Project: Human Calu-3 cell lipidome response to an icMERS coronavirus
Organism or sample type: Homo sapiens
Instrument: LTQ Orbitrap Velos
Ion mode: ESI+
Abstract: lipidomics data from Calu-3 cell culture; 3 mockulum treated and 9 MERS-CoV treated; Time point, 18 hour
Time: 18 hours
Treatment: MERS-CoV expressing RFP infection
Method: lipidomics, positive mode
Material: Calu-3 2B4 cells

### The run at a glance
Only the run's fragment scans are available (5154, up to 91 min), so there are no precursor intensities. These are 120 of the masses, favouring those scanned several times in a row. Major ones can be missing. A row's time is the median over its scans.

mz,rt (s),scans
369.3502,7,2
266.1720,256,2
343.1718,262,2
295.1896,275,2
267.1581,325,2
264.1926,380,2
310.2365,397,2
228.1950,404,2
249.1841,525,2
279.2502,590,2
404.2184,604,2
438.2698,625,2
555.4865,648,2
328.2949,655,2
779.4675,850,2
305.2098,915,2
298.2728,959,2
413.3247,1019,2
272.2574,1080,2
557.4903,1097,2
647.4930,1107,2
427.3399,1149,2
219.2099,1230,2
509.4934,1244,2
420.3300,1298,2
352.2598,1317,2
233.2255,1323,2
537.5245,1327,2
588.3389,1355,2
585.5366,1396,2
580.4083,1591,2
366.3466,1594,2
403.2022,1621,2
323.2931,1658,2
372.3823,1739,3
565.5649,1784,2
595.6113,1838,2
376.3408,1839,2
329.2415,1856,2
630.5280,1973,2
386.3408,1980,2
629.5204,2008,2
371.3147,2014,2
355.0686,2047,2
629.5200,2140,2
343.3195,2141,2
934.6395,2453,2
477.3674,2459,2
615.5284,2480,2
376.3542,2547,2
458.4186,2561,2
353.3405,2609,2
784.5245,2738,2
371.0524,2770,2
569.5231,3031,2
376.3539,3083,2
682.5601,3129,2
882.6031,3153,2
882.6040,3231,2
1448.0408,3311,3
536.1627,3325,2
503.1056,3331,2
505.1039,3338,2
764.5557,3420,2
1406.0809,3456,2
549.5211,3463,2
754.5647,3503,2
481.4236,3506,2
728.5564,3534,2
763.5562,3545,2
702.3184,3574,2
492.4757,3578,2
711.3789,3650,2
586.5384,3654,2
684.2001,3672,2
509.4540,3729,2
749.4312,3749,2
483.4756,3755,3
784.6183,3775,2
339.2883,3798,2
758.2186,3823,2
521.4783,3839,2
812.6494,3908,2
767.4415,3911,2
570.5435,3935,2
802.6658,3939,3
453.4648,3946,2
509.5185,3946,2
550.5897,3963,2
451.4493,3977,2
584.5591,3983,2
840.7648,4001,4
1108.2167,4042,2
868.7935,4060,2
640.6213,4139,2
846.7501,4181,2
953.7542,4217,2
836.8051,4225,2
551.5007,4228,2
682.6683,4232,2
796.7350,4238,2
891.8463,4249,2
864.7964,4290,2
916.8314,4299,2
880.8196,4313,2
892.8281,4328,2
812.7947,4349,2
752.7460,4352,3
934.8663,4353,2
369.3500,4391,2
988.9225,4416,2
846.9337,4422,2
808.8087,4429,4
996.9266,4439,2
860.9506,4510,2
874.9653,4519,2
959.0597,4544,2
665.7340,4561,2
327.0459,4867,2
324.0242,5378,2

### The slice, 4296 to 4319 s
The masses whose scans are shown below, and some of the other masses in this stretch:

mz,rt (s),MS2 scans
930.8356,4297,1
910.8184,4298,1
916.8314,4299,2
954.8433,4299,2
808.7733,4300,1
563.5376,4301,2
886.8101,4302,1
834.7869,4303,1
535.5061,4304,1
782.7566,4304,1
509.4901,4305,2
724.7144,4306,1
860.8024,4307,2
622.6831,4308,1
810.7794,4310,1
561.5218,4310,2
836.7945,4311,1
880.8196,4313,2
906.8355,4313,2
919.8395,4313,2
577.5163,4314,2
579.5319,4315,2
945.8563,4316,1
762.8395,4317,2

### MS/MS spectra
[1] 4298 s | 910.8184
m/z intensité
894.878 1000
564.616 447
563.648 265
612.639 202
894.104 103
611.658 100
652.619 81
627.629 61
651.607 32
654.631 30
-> Best ion formula, uncertain: C59H108NO5+. Some main peaks are unassigned, so the spectrum may be mixed.

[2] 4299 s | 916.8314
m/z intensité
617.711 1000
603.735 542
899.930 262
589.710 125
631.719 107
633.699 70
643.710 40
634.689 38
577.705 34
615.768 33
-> Best ion formula, uncertain: C58H110NO6+.

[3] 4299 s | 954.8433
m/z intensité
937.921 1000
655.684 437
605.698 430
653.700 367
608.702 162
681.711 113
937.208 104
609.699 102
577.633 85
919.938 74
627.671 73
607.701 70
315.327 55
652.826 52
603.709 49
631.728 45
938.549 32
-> Best ion formula, uncertain: C61H112NO6+.

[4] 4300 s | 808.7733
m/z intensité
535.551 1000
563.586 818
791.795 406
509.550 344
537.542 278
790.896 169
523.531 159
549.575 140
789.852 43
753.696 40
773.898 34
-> Best ion formula, uncertain: C51H102NO5+. This scan alone may not settle the call.

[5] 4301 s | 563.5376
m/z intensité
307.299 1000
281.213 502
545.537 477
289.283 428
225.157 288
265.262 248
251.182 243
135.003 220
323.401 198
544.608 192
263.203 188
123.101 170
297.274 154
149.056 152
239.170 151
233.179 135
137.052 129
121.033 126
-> Best ion formula, uncertain: C37H71O3+.

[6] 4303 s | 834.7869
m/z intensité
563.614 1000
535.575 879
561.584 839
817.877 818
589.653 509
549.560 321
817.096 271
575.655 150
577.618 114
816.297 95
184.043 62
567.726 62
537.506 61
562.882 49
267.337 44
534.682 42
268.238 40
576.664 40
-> Best ion formula, uncertain: C53H104NO5+. (p = 0.82).
Peak formulas, by exact mass: 549.560 C37H73O2+; 563.614 C39H79O+

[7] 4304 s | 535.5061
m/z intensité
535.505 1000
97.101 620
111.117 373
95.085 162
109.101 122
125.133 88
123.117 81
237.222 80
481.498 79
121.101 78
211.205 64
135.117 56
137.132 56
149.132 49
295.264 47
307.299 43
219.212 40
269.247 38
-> Ranked ion formulas (unconfirmed): C35H67O3+ 0.89. Under C35H67O3+: peaks explained: 481.498 C32H65O2+, 307.299 C21H39O+, 295.264 C19H35O2+, 269.247 C17H33O2+, 237.222 C16H29O+, 219.212 C16H27+, 211.205 C14H27O+, 149.132 C11H17+, 137.132 C10H17+, 135.117 C10H15+, 125.133 C9H17+, 123.117 C9H15+, 121.101 C9H13+, 111.117 C8H15+, 109.101 C8H13+, 97.101 C7H13+, 95.085 C7H11+.

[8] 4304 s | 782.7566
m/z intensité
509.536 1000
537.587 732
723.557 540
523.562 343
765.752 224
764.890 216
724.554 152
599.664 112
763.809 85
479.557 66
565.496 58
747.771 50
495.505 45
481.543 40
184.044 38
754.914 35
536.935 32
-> Composition C49H100NO5+; not identified further. This scan alone may not settle the call.

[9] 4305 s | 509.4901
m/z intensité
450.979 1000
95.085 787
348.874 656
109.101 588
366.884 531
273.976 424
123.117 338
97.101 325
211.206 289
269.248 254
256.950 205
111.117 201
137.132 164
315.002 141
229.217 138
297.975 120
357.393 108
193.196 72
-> Best ion formula, uncertain: C33H65O3+. This scan alone may not settle the call.

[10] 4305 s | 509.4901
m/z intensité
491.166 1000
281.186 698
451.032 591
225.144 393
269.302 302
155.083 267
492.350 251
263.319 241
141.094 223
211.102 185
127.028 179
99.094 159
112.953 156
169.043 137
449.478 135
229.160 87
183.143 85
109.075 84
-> Best ion formula, uncertain: C33H65O3+. This scan alone may not settle the call. Some main peaks are unassigned, so the spectrum may be mixed.

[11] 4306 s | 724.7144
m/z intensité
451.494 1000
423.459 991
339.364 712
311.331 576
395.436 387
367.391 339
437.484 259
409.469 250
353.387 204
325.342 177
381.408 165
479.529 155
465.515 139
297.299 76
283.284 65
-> Best ion formula, uncertain: C46H94NO4+. This scan alone may not settle the call.

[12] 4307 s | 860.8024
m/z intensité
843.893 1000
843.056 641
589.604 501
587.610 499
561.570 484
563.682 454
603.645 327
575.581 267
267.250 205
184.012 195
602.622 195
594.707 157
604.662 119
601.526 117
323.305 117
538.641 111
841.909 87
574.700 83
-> Best ion formula, uncertain: C55H106NO5+. This scan alone may not settle the call.

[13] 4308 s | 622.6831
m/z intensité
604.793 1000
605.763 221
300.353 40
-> Likely inorganic or metal-containing ion. (p = 0.80)

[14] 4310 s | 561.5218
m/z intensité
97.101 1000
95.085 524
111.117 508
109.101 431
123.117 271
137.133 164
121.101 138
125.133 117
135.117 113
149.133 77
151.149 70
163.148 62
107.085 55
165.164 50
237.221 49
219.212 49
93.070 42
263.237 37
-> Ranked ion formulas (unconfirmed): C37H69O3+ 0.89. Under C37H69O3+: peaks explained: 237.221 C16H29O+, 219.212 C16H27+, 165.164 C12H21+, 163.148 C12H19+, 151.149 C11H19+, 149.133 C11H17+, 137.133 C10H17+, 135.117 C10H15+, 125.133 C9H17+, 123.117 C9H15+, 121.101 C9H13+, 111.117 C8H15+, 109.101 C8H13+, 107.085 C8H11+, 97.101 C7H13+, 95.085 C7H11+, 93.070 C7H9+.

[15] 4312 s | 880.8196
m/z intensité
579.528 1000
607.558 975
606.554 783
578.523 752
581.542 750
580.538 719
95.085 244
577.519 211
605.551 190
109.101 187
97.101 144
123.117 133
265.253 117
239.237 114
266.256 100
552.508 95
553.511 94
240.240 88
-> Best ion formula, uncertain: C55H108NO6+. The selected precursor is its M+2 isotope peak.

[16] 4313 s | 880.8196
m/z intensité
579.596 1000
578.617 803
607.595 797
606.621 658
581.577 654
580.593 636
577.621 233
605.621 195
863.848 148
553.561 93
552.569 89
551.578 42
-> Best ion formula, uncertain: C55H108NO6+. The selected precursor is its M+2 isotope peak.

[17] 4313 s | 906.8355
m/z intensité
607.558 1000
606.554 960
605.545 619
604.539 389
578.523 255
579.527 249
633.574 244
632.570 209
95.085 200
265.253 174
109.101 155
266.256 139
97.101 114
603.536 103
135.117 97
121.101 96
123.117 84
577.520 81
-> Composition C57H110NO6+; not identified further. The selected precursor is its M+2 isotope peak.

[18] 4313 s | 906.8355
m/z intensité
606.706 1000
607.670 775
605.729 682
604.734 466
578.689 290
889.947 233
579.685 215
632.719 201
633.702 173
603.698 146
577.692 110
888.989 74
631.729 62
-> Best ion formula, uncertain: C57H110NO6+. The selected precursor is its M+2 isotope peak.

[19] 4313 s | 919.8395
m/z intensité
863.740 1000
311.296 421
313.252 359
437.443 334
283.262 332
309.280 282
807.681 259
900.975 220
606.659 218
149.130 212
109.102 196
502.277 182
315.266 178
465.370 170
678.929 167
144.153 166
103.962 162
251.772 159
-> Best ion formula, uncertain: C57H111N2O6+. This ion alone may not settle the call.

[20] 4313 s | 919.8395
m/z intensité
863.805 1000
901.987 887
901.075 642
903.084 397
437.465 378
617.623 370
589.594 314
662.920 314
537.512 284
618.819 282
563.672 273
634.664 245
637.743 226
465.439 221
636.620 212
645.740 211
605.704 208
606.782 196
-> Best ion formula, uncertain: C57H111N2O6+. This ion alone may not settle the call.

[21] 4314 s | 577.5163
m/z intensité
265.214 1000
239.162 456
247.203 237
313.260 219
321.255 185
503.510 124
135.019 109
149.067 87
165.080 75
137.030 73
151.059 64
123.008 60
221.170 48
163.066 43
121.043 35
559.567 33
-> Composition C37H69O4+; not identified further. This scan alone may not settle the call.

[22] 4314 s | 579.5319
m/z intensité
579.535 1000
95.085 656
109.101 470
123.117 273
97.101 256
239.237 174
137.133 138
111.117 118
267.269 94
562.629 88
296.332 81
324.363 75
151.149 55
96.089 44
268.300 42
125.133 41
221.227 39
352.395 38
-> Best ion formula, uncertain: C37H71O4+.
Peak formulas, by exact mass: 95.085 C7H11+; 97.101 C7H13+; 109.101 C8H13+; 111.117 C8H15+; 123.117 C9H15+; 125.133 C9H17+; 137.133 C10H17+; 151.149 C11H19+; 221.227 C16H29+; 239.237 C16H31O+; 267.269 C18H35O+; 579.535 C37H71O4+ (precursor)

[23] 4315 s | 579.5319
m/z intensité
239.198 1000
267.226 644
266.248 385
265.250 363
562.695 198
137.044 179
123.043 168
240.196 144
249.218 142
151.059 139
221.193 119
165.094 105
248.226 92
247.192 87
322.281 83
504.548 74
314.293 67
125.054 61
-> Composition C37H71O4+; not identified further. This scan alone may not settle the call. Some main peaks are unassigned, so the spectrum may be mixed.

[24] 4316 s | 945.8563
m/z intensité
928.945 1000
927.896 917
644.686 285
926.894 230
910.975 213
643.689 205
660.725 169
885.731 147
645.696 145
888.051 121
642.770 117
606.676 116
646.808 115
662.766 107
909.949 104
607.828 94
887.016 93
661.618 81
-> Best ion formula, uncertain: C59H113N2O6+. This ion alone may not settle the call.

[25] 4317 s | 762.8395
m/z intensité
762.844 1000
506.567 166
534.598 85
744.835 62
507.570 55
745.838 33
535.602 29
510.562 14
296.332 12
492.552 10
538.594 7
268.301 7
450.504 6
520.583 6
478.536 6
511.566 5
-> [M]+ of C52H108NO; a weak lead is hexadecyl-hydroxy-dioctadecylazanium, CCCCCCCCCCCCCCCCCC[N+](O)(CCCCCCCCCCCCCCCC)CCCCCCCCCCCCCCCCCC or something close to it. (p = 0.69).
Peak formulas, by exact mass: 268.301 C18H38N+; 296.332 C20H42N+; 492.552 C34H70N+; 506.567 C35H72N+; 510.562 C34H72NO+; 534.598 C37H76N+; 538.594 C36H76NO+; 744.835 C52H106N+ (H2O lost); 762.844 C52H108NO+ (precursor)

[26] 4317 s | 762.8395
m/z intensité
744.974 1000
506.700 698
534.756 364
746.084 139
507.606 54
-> Best ion formula, uncertain: C52H108NO+. This scan alone may not settle the call.

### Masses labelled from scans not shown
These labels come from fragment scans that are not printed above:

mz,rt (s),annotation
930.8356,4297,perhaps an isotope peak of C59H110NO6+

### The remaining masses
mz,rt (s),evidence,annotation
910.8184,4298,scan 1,tentatively C59H108NO5+ (the spectrum may be mixed)
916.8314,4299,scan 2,tentatively C58H110NO6+
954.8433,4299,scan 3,tentatively C61H112NO6+
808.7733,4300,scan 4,tentatively C51H102NO5+
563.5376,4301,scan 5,tentatively C37H71O3+
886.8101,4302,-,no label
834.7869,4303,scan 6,tentatively C53H104NO5+
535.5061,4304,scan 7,no label
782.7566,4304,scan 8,probably C49H100NO5+
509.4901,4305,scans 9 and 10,tentatively C33H65O3+
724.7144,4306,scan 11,tentatively C46H94NO4+
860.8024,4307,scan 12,tentatively C55H106NO5+
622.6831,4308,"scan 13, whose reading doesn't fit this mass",no label
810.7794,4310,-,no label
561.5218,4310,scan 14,no label
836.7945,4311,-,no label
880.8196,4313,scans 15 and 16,perhaps an isotope peak of C55H108NO6+
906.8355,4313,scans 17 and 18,perhaps an isotope peak of C57H110NO6+
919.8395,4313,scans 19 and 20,tentatively C57H111N2O6+
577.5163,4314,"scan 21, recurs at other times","probably C37H69O4+ (perhaps background, or a peak's tail)"
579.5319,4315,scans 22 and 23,tentatively C37H71O4+
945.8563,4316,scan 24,tentatively C59H113N2O6+
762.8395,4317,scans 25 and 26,"tentatively hexadecyl-hydroxy-dioctadecylazanium or an isomer, C52H108NO [M]+, usually a lab contaminant"